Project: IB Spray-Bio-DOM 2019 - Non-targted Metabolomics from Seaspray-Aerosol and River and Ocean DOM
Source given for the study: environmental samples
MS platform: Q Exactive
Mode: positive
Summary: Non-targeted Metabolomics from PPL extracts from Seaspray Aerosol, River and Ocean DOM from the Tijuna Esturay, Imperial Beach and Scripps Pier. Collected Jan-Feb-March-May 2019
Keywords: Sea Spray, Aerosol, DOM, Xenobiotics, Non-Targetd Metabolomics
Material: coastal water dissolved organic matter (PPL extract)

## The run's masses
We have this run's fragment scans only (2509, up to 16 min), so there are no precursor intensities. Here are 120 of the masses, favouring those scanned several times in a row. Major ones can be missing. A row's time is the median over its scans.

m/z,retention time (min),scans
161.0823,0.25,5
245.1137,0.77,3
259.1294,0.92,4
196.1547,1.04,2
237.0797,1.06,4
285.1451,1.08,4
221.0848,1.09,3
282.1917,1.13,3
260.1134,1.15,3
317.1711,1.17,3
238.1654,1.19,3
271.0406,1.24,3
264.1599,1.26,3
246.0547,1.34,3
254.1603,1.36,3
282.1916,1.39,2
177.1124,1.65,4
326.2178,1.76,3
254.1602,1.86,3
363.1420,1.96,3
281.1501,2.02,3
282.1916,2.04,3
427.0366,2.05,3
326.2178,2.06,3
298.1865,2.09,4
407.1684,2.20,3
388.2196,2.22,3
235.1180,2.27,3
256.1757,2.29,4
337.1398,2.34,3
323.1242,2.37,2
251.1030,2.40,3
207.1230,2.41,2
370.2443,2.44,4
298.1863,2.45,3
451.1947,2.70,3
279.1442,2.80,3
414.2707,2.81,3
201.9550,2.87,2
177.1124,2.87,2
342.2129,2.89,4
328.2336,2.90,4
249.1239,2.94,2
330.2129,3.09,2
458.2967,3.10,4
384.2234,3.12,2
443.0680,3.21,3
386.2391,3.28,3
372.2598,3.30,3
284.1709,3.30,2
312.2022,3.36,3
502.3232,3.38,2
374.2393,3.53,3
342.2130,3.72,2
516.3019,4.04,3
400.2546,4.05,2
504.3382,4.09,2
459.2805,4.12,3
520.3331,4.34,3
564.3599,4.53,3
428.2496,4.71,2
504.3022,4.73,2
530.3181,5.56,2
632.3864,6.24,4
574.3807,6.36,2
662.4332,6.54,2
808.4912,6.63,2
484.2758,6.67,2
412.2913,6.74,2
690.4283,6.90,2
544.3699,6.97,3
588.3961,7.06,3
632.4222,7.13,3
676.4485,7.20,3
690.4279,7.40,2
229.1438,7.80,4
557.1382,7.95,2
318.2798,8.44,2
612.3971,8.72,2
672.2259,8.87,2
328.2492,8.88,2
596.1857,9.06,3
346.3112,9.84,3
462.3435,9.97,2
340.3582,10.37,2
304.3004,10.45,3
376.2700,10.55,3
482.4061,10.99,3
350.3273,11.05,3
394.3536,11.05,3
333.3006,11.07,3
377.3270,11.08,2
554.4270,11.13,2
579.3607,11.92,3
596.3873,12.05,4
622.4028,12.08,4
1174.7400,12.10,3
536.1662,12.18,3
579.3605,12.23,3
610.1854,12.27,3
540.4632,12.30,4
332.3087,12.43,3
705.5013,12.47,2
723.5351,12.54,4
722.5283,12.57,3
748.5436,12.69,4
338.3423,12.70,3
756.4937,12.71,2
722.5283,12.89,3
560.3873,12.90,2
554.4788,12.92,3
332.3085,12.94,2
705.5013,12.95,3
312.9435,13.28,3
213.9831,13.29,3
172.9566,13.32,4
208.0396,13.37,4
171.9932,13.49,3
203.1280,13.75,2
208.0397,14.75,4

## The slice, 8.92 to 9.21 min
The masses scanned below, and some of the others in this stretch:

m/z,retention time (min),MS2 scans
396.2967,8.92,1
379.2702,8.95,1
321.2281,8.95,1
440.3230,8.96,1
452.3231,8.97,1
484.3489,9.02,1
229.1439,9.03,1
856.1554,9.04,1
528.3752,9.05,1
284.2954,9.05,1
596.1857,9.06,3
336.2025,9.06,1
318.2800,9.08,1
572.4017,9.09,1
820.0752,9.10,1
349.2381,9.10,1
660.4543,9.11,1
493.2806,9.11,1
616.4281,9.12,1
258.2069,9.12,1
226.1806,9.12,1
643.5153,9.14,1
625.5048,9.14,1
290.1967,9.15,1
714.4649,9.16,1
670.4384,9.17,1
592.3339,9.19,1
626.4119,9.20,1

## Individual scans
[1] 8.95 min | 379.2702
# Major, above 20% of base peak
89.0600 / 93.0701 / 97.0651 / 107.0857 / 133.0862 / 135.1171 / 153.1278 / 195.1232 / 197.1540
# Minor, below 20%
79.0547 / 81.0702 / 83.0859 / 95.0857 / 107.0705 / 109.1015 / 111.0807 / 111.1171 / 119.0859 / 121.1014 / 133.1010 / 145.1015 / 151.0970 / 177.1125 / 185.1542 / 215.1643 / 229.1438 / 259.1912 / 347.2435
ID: Ion formula probably C19H39O7+. Another ion of the same compound would help confirm this.
Fragment ions:
- m/z 79.0547 C6H7+
- m/z 81.0702 C6H9+
- m/z 83.0859 C6H11+
- m/z 89.0600 C4H9O2+
- m/z 93.0701 C7H9+
- m/z 95.0857 C7H11+
- m/z 97.0651 C6H9O+
- m/z 107.0705 C4H11O3+
- m/z 107.0857 C8H11+
- m/z 109.1015 C8H13+
- m/z 111.0807 C7H11O+
- m/z 111.1171 C8H15+
- m/z 119.0859 C9H11+
- m/z 121.1014 C9H13+
- m/z 135.1171 C10H15+
- m/z 145.1015 C11H13+
- m/z 151.0970 C6H15O4+
- m/z 153.1278 C10H17O+
- m/z 177.1125 C8H17O4+
- m/z 185.1542 C11H21O2+ (C8H18O5 lost)
- m/z 195.1232 C8H19O5+ (C11H20O2 lost)
- m/z 197.1540 C12H21O2+
- m/z 215.1643 C12H23O3+ (C7H16O4 lost)
- m/z 259.1912 C14H27O4+ (C5H12O3 lost)
- m/z 347.2435 C18H35O6+ (CH4O lost)

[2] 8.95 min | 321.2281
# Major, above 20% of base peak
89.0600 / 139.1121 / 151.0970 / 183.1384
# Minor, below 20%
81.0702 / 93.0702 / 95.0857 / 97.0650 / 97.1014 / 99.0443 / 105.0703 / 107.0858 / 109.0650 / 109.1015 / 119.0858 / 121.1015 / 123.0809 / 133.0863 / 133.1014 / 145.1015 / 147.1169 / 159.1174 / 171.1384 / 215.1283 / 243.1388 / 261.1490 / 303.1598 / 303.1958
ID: Ion C16H33O6+, likely [M+H]+ of C16H32O6; structure open.
Fragment ions:
- m/z 81.0702 C6H9+
- m/z 89.0600 C4H9O2+
- m/z 93.0702 C7H9+
- m/z 95.0857 C7H11+
- m/z 97.0650 C6H9O+
- m/z 97.1014 C7H13+
- m/z 99.0443 C5H7O2+
- m/z 105.0703 C8H9+
- m/z 107.0858 C8H11+
- m/z 109.0650 C7H9O+
- m/z 109.1015 C8H13+
- m/z 119.0858 C9H11+
- m/z 121.1015 C9H13+
- m/z 123.0809 C8H11O+
- m/z 139.1121 C9H15O+
- m/z 145.1015 C11H13+
- m/z 147.1169 C11H15+
- m/z 151.0970 C6H15O4+ (C10H18O2 lost)
- m/z 159.1174 C12H15+
- m/z 171.1384 C10H19O2+ (C6H14O4 lost)

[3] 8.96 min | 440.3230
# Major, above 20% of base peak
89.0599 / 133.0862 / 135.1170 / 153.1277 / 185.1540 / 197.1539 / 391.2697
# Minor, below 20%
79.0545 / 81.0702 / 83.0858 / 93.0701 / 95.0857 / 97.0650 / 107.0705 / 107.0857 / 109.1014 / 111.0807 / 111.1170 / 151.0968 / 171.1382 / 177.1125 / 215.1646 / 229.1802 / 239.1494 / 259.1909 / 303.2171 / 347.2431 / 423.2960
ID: Ion C21H46NO8+, likely [M+NH4]+ of C21H42O8; structure open.
Fragment ions:
- m/z 79.0545 C6H7+
- m/z 81.0702 C6H9+
- m/z 83.0858 C6H11+
- m/z 89.0599 C4H9O2+
- m/z 93.0701 C7H9+
- m/z 95.0857 C7H11+
- m/z 97.0650 C6H9O+
- m/z 107.0857 C8H11+
- m/z 109.1014 C8H13+
- m/z 111.0807 C7H11O+
- m/z 135.1170 C10H15+
- m/z 153.1277 C10H17O+
- m/z 177.1125 C8H17O4+
- m/z 185.1540 C11H21O2+
- m/z 197.1539 C12H21O2+
- m/z 215.1646 C12H23O3+
- m/z 239.1494 C10H23O6+
- m/z 391.2697 C20H39O7+
- m/z 423.2960 C21H43O8+ (NH3 lost)

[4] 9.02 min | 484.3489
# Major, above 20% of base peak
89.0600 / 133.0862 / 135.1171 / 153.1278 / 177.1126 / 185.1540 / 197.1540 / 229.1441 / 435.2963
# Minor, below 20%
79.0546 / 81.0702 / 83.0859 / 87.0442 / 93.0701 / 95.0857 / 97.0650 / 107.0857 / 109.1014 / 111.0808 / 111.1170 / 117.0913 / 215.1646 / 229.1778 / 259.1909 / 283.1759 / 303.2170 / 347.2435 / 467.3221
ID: Ion C23H50NO9+, likely [M+NH4]+ of C23H46O9; structure open.
Fragment ions:
- m/z 79.0546 C6H7+
- m/z 81.0702 C6H9+
- m/z 83.0859 C6H11+
- m/z 87.0442 C4H7O2+
- m/z 89.0600 C4H9O2+
- m/z 93.0701 C7H9+
- m/z 95.0857 C7H11+
- m/z 97.0650 C6H9O+
- m/z 107.0857 C8H11+
- m/z 109.1014 C8H13+
- m/z 111.0808 C7H11O+
- m/z 111.1170 C8H15+
- m/z 117.0913 C6H13O2+
- m/z 135.1171 C10H15+
- m/z 153.1278 C10H17O+
- m/z 177.1126 C8H17O4+
- m/z 185.1540 C11H21O2+
- m/z 197.1540 C12H21O2+
- m/z 215.1646 C12H23O3+
- m/z 229.1441 C12H21O4+
- m/z 259.1909 C14H27O4+
- m/z 283.1759 C12H27O7+
- m/z 435.2963 C22H43O8+
- m/z 467.3221 C23H47O9+ (NH3 lost)

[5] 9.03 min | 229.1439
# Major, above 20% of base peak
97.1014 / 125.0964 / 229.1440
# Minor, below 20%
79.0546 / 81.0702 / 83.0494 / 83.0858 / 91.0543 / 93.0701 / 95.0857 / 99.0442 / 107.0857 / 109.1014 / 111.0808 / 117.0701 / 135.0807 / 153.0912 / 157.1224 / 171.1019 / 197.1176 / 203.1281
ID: The ion is C12H21O4+. Possibly formed in the source.
Fragment ions:
- m/z 79.0546 C6H7+ (C6H14O4 lost)
- m/z 81.0702 C6H9+ (C6H12O4 lost)
- m/z 83.0858 C6H11+ (C6H10O4 lost)
- m/z 93.0701 C7H9+ (C5H12O4 lost)
- m/z 97.1014 C7H13+ (C5H8O4 lost)
- m/z 99.0442 C5H7O2+ (C7H14O2 lost)
- m/z 107.0857 C8H11+ (C4H10O4 lost)
- m/z 109.1014 C8H13+ (C4H8O4 lost)
- m/z 125.0964 C8H13O+ (C4H8O3 lost)
- m/z 135.0807 C9H11O+
- m/z 153.0912 C9H13O2+ (C3H8O2 lost)
- m/z 171.1019 C9H15O3+ (C3H6O lost)
- m/z 197.1176 C11H17O3+ (CH4O lost)
- m/z 203.1281 C10H19O4+ (C2H2 lost)
- m/z 229.1440 precursor

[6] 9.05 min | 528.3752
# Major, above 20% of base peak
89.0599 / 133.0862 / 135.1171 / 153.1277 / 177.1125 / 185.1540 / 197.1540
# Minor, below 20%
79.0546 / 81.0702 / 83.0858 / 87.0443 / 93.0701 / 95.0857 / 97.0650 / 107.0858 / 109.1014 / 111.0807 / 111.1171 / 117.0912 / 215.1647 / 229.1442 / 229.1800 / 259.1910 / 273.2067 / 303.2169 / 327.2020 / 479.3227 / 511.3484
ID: Ion C25H54NO10+, likely [M+NH4]+ of C25H50O10; structure open.
Fragment ions:
- m/z 79.0546 C6H7+
- m/z 81.0702 C6H9+
- m/z 83.0858 C6H11+
- m/z 87.0443 C4H7O2+
- m/z 89.0599 C4H9O2+
- m/z 93.0701 C7H9+
- m/z 95.0857 C7H11+
- m/z 97.0650 C6H9O+
- m/z 107.0858 C8H11+
- m/z 109.1014 C8H13+
- m/z 111.0807 C7H11O+
- m/z 117.0912 C6H13O2+
- m/z 135.1171 C10H15+
- m/z 153.1277 C10H17O+
- m/z 177.1125 C8H17O4+
- m/z 185.1540 C11H21O2+
- m/z 197.1540 C12H21O2+
- m/z 215.1647 C12H23O3+
- m/z 229.1442 C12H21O4+
- m/z 229.1800 C13H25O3+
- m/z 259.1910 C14H27O4+
- m/z 327.2020 C14H31O8+
- m/z 479.3227 C24H47O9+
- m/z 511.3484 C25H51O10+ (NH3 lost)
Ranked candidates for C25H50O10 [M+NH4]+:
- COC(=O)CCCCCCCCCOCCOCCOCCOCCOCCOCCOCCO (in silico), p=0.12
- not listed, p=0.88

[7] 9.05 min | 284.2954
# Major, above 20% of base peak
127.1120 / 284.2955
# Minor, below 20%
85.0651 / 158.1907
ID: The ion is C18H38NO+.
Fragment ions:
- m/z 85.0651 C5H9O+ (C13H29N lost)
- m/z 127.1120 C8H15O+ (C10H23N lost)
- m/z 158.1907 C10H24N+ (C8H14O lost)
- m/z 284.2955 precursor

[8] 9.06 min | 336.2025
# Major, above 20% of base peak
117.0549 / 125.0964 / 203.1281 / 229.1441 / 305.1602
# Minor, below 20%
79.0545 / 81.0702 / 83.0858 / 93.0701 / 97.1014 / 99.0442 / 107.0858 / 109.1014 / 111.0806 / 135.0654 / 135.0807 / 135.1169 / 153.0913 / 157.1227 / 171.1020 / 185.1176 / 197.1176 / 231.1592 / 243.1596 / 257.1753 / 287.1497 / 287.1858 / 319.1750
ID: The ion is C15H30NO7+.
Fragment ions:
- m/z 83.0858 C6H11+
- m/z 97.1014 C7H13+
- m/z 107.0858 C8H11+
- m/z 117.0549 C5H9O3+
- m/z 125.0964 C8H13O+
- m/z 135.0807 C9H11O+
- m/z 153.0913 C9H13O2+
- m/z 203.1281 C10H19O4+ (C5H11NO3 lost)
- m/z 229.1441 C12H21O4+ (C3H9NO3 lost)
- m/z 257.1753 C14H25O4+ (CH5NO3 lost)
- m/z 287.1497 C14H23O6+
- m/z 305.1602 C14H25O7+ (CH5N lost)

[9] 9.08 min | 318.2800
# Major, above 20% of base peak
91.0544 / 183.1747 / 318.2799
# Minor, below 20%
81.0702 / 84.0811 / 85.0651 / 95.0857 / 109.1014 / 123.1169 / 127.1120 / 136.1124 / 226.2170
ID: The ion is C21H36NO+. Likely class: Benzene and substituted derivatives.
Fragment ions:
- m/z 84.0811 C5H10N+
- m/z 91.0544 C7H7+
- m/z 109.1014 C8H13+
- m/z 127.1120 C8H15O+ (C13H21N lost)
- m/z 136.1124 C9H14N+ (C12H22O lost)
- m/z 183.1747 C12H23O+ (C9H13N lost)
- m/z 226.2170 C14H28NO+ (C7H8 lost)
- m/z 318.2799 precursor

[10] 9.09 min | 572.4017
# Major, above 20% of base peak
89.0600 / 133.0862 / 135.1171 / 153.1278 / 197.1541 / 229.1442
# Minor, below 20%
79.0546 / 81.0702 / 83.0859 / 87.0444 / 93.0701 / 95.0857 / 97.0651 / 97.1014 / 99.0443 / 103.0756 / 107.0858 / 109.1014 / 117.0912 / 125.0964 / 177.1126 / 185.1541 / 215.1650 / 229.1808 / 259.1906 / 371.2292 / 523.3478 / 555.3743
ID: Ion C27H58NO11+, likely [M+NH4]+ of C27H54O11; structure open.
Fragment ions:
- m/z 87.0444 C4H7O2+
- m/z 89.0600 C4H9O2+
- m/z 93.0701 C7H9+
- m/z 95.0857 C7H11+
- m/z 97.0651 C6H9O+
- m/z 97.1014 C7H13+
- m/z 107.0858 C8H11+
- m/z 125.0964 C8H13O+
- m/z 135.1171 C10H15+
- m/z 153.1278 C10H17O+
- m/z 177.1126 C8H17O4+
- m/z 185.1541 C11H21O2+
- m/z 197.1541 C12H21O2+
- m/z 229.1442 C12H21O4+

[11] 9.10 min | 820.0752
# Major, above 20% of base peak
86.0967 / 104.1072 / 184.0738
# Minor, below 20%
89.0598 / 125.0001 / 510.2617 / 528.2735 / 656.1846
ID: Low-mass fragments fit 104.1072 C5H14NO+, 86.0967 C5H12N+. Possible markers: 104.1072 (choline). No formula scored well. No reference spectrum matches.

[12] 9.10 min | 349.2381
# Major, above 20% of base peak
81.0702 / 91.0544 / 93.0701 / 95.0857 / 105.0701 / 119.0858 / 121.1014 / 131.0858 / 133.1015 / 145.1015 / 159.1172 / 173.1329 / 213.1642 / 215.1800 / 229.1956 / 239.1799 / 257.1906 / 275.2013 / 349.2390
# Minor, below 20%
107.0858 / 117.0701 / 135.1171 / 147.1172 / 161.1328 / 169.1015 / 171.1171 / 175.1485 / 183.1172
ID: The ion is C21H33O4+.
Fragment ions:
- m/z 81.0702 C6H9+
- m/z 91.0544 C7H7+
- m/z 93.0701 C7H9+
- m/z 95.0857 C7H11+
- m/z 105.0701 C8H9+
- m/z 107.0858 C8H11+
- m/z 117.0701 C9H9+
- m/z 119.0858 C9H11+
- m/z 121.1014 C9H13+
- m/z 131.0858 C10H11+
- m/z 135.1171 C10H15+
- m/z 145.1015 C11H13+
- m/z 147.1172 C11H15+
- m/z 159.1172 C12H15+ (C9H18O4 lost)
- m/z 161.1328 C12H17+ (C9H16O4 lost)
- m/z 169.1015 C13H13+
- m/z 171.1171 C13H15+ (C8H18O4 lost)
- m/z 173.1329 C13H17+ (C8H16O4 lost)
- m/z 175.1485 C13H19+ (C8H14O4 lost)
- m/z 183.1172 C14H15+
- m/z 213.1642 C16H21+ (C5H12O4 lost)
- m/z 215.1800 C16H23+ (C5H10O4 lost)
- m/z 229.1956 C17H25+ (C4H8O4 lost)
- m/z 239.1799 C18H23+
- m/z 257.1906 C18H25O+ (C3H8O3 lost)
- m/z 275.2013 C18H27O2+ (C3H6O2 lost)
- m/z 349.2390 precursor

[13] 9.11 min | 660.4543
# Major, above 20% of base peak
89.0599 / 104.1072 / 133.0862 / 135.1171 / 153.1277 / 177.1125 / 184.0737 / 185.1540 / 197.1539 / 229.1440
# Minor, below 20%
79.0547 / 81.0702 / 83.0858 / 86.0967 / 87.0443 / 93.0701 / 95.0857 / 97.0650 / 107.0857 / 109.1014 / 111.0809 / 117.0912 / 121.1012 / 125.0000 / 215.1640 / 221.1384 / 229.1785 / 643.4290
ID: Low-mass fragments fit 153.1277 C10H17O+, 135.1171 C10H15+, 121.1012 C9H13+, 117.0912 C6H13O2+, 109.1014 C8H13+, 107.0857 C8H11+, 104.1072 C5H14NO+, 97.0650 C6H9O+, 95.0857 C7H11+, 93.0701 C7H9+, 89.0599 C4H9O2+, 87.0443 C4H7O2+, 86.0967 C5H12N+, 83.0858 C6H11+, 81.0702 C6H9+, 79.0547 C6H7+. Possible markers: 104.1072 (choline), 89.0599 (polyethylene glycol unit). No formula scored well. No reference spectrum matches.

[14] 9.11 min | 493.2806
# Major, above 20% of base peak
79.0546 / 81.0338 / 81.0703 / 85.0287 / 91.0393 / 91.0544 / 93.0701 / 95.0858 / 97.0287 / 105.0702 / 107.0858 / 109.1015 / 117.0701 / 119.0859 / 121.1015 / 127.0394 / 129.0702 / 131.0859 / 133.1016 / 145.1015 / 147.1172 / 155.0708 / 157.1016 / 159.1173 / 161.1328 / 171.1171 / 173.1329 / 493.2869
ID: The ion is C27H41O8+.
Fragment ions:
- m/z 79.0546 C6H7+
- m/z 81.0338 C5H5O+
- m/z 81.0703 C6H9+
- m/z 85.0287 C4H5O2+
- m/z 91.0393 C3H7O3+
- m/z 91.0544 C7H7+
- m/z 93.0701 C7H9+
- m/z 95.0858 C7H11+
- m/z 97.0287 C5H5O2+
- m/z 105.0702 C8H9+
- m/z 107.0858 C8H11+
- m/z 109.1015 C8H13+
- m/z 117.0701 C9H9+
- m/z 119.0859 C9H11+
- m/z 121.1015 C9H13+
- m/z 127.0394 C6H7O3+
- m/z 129.0702 C10H9+
- m/z 131.0859 C10H11+
- m/z 145.1015 C11H13+
- m/z 147.1172 C11H15+
- m/z 155.0708 C8H11O3+
- m/z 157.1016 C12H13+
- m/z 159.1173 C12H15+
- m/z 161.1328 C12H17+
- m/z 171.1171 C13H15+
- m/z 173.1329 C13H17+

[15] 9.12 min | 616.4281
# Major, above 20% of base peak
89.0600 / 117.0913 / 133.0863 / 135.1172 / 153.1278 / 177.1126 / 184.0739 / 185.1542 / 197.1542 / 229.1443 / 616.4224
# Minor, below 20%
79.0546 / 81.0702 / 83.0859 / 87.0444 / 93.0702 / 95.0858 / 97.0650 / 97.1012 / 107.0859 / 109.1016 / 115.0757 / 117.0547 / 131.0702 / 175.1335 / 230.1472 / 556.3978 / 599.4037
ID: Ion C29H62NO12+, likely [M+NH4]+ of C29H58O12; structure open.
Fragment ions:
- m/z 79.0546 C6H7+
- m/z 81.0702 C6H9+
- m/z 83.0859 C6H11+
- m/z 87.0444 C4H7O2+
- m/z 89.0600 C4H9O2+
- m/z 93.0702 C7H9+
- m/z 95.0858 C7H11+
- m/z 97.0650 C6H9O+
- m/z 97.1012 C7H13+
- m/z 107.0859 C8H11+
- m/z 109.1016 C8H13+
- m/z 115.0757 C6H11O2+
- m/z 117.0547 C5H9O3+
- m/z 117.0913 C6H13O2+
- m/z 131.0702 C6H11O3+
- m/z 135.1172 C10H15+
- m/z 153.1278 C10H17O+
- m/z 175.1335 C9H19O3+
- m/z 177.1126 C8H17O4+
- m/z 185.1542 C11H21O2+
- m/z 197.1542 C12H21O2+
- m/z 229.1443 C12H21O4+
- m/z 616.4224 precursor

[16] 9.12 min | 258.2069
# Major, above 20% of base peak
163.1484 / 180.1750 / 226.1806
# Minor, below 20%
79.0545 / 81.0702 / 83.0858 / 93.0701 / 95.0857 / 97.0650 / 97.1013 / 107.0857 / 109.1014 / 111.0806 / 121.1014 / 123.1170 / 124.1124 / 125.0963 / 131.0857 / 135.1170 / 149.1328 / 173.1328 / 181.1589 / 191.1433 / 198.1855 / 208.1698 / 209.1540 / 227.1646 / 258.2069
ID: The ion is C14H28NO3+. Likely class: Fatty Acyls.
Fragment ions:
- m/z 81.0702 C6H9+ (C8H19NO3 lost)
- m/z 83.0858 C6H11+ (C8H17NO3 lost)
- m/z 95.0857 C7H11+ (C7H17NO3 lost)
- m/z 97.1013 C7H13+ (C7H15NO3 lost)
- m/z 107.0857 C8H11+
- m/z 121.1014 C9H13+
- m/z 163.1484 C12H19+
- m/z 173.1328 C13H17+
- m/z 180.1750 C12H22N+ (C2H6O3 lost)
- m/z 181.1589 C12H21O+ (C2H7NO2 lost)
- m/z 198.1855 C12H24NO+ (C2H4O2 lost)
- m/z 208.1698 C13H22NO+
- m/z 226.1806 C13H24NO2+ (CH4O lost)
- m/z 258.2069 precursor

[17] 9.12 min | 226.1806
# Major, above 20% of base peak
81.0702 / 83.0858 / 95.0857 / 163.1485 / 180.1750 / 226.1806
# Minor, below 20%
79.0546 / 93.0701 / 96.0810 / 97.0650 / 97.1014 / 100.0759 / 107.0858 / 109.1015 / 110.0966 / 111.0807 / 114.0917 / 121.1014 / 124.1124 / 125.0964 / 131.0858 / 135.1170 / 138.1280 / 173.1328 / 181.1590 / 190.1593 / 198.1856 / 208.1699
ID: Level 3: related to the [M+H-H2O]+ ion of Brassylic acid, O=C(O)CCCCCCCCCCCC(=O)O, with +HN -O (-0.9840 Da). Ion formula C13H24NO2+. Probably O replaced by NH (such as acid to amide); the site is not known. Treat the relationship as a lead only.
Fragment ions:
- m/z 79.0546 C6H7+ (C7H17NO2 lost)
- m/z 81.0702 C6H9+ (C7H15NO2 lost)
- m/z 83.0858 C6H11+ (C7H13NO2 lost)
- m/z 93.0701 C7H9+ (C6H15NO2 lost)
- m/z 95.0857 C7H11+ (C6H13NO2 lost)
- m/z 96.0810 C6H10N+ (C7H14O2 lost)
- m/z 97.0650 C6H9O+ (C7H15NO lost)
- m/z 97.1014 C7H13+ (C6H11NO2 lost)
- m/z 100.0759 C5H10NO+ (C8H14O lost)
- m/z 107.0858 C8H11+ (C5H13NO2 lost)
- m/z 109.1015 C8H13+ (C5H11NO2 lost)
- m/z 110.0966 C7H12N+ (C6H12O2 lost)
- m/z 111.0807 C7H11O+ (C6H13NO lost)
- m/z 114.0917 C6H12NO+ (C7H12O lost)
- m/z 121.1014 C9H13+ (C4H11NO2 lost)
- m/z 124.1124 C8H14N+ (C5H10O2 lost)
- m/z 125.0964 C8H13O+ (C5H11NO lost)
- m/z 131.0858 C10H11+
- m/z 135.1170 C10H15+ (C3H9NO2 lost)
- m/z 138.1280 C9H16N+ (C4H8O2 lost)
- m/z 163.1485 C12H19+ (CH5NO2 lost)
- m/z 173.1328 C13H17+ (2 H2O + NH3 lost)
- m/z 180.1750 C12H22N+ (CH2O2 lost)
- m/z 181.1590 C12H21O+ (CH3NO lost)
- m/z 190.1593 C13H20N+ (2 H2O lost)
- m/z 208.1699 C13H22NO+ (H2O lost)
- m/z 226.1806 precursor

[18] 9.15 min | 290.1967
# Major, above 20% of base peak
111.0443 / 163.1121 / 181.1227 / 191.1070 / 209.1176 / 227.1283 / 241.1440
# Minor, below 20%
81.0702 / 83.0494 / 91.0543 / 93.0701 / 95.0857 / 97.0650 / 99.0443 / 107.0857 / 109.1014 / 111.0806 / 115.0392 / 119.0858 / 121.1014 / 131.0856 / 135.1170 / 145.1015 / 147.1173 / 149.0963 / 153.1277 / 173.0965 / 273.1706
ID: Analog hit: 4-Oxododecanedioic acid | O=C(O)CCCCCCCC(=O)CCC(=O)O | [M+NH4]+ | delta +28.0313 | +C2H4. Ion C14H28NO5+, neutral C14H24O5. The formula is firmer than the structure.
Fragment ions:
- m/z 83.0494 C5H7O+
- m/z 91.0543 C7H7+
- m/z 93.0701 C7H9+
- m/z 95.0857 C7H11+ (C7H17NO5 lost)
- m/z 97.0650 C6H9O+ (C8H19NO4 lost)
- m/z 99.0443 C5H7O2+ (C9H21NO3 lost)
- m/z 107.0857 C8H11+
- m/z 109.1014 C8H13+ (C6H15NO5 lost)
- m/z 111.0443 C6H7O2+
- m/z 111.0806 C7H11O+ (C7H17NO4 lost)
- m/z 119.0858 C9H11+
- m/z 121.1014 C9H13+
- m/z 135.1170 C10H15+
- m/z 145.1015 C11H13+
- m/z 147.1173 C11H15+
- m/z 149.0963 C10H13O+
- m/z 153.1277 C10H17O+ (C4H11NO4 lost)
- m/z 163.1121 C11H15O+
- m/z 173.0965 C12H13O+
- m/z 181.1227 C11H17O2+
- m/z 191.1070 C12H15O2+
- m/z 209.1176 C12H17O3+
- m/z 227.1283 C12H19O4+

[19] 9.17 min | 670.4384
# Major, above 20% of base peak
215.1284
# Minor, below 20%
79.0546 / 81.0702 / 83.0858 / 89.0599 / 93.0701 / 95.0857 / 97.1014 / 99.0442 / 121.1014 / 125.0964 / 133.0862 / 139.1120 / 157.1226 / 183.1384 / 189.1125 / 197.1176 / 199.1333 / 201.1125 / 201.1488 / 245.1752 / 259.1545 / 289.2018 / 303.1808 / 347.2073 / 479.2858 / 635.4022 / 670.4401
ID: Ion C32H64NO13+, likely [M+NH4]+ of C32H60O13; structure open.
Fragment ions:
- m/z 81.0702 C6H9+
- m/z 89.0599 C4H9O2+
- m/z 97.1014 C7H13+
- m/z 121.1014 C9H13+
- m/z 125.0964 C8H13O+
- m/z 139.1120 C9H15O+
- m/z 183.1384 C11H19O2+
- m/z 197.1176 C11H17O3+
- m/z 199.1333 C11H19O3+
- m/z 201.1125 C10H17O4+
- m/z 201.1488 C11H21O3+
- m/z 215.1284 C11H19O4+
- m/z 259.1545 C13H23O5+
- m/z 303.1808 C15H27O6+
- m/z 670.4401 precursor

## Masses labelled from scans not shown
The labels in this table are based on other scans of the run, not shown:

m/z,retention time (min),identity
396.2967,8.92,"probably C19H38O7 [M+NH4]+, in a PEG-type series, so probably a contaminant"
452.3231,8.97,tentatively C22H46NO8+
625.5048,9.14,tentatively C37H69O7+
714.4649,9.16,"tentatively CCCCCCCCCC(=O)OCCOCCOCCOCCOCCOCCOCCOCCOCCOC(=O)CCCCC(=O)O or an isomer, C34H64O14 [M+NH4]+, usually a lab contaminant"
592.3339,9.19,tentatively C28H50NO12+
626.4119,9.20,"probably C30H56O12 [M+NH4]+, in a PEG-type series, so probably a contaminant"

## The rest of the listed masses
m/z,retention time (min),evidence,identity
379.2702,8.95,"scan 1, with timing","probably [M+H]+ of the molecule that gives 396.2967 (C19H38O7), in a PEG-type series, so probably a contaminant"
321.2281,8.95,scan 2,probably C16H32O6 [M+H]+
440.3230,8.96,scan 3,"probably C21H42O8 [M+NH4]+, in a PEG-type series, so probably a contaminant"
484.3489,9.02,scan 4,"probably C23H46O9 [M+NH4]+, in a PEG-type series, so probably a contaminant"
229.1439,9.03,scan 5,C12H21O4+
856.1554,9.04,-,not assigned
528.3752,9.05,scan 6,"probably C25H50O10 [M+NH4]+, in a PEG-type series, so probably a contaminant"
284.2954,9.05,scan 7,C18H38NO+
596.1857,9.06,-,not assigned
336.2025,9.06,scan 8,C15H30NO7+
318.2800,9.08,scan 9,C21H36NO+
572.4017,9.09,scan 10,"probably C27H54O11 [M+NH4]+, in a PEG-type series, so probably a contaminant"
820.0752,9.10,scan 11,not assigned
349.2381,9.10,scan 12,C21H33O4+
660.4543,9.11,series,"probably an ethoxylated polymer, in a series with steps of C2H4O"
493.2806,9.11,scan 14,C27H41O8+
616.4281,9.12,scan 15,"probably C29H58O12 [M+NH4]+, in a PEG-type series, so probably a contaminant"
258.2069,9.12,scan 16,C14H28NO3+
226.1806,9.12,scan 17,C13H24NO2+
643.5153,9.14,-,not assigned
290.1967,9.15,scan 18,probably C14H24O5 [M+NH4]+
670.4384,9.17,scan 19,"probably C32H60O13 [M+NH4]+, in a PEG-type series, so probably a contaminant"

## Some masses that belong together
- At 8.92 min, 2 masses probably come from one molecule, C19H38O7, in a PEG-type series, so probably a contaminant: 396.2967 [M+NH4]+ and 379.2702 [M+H]+.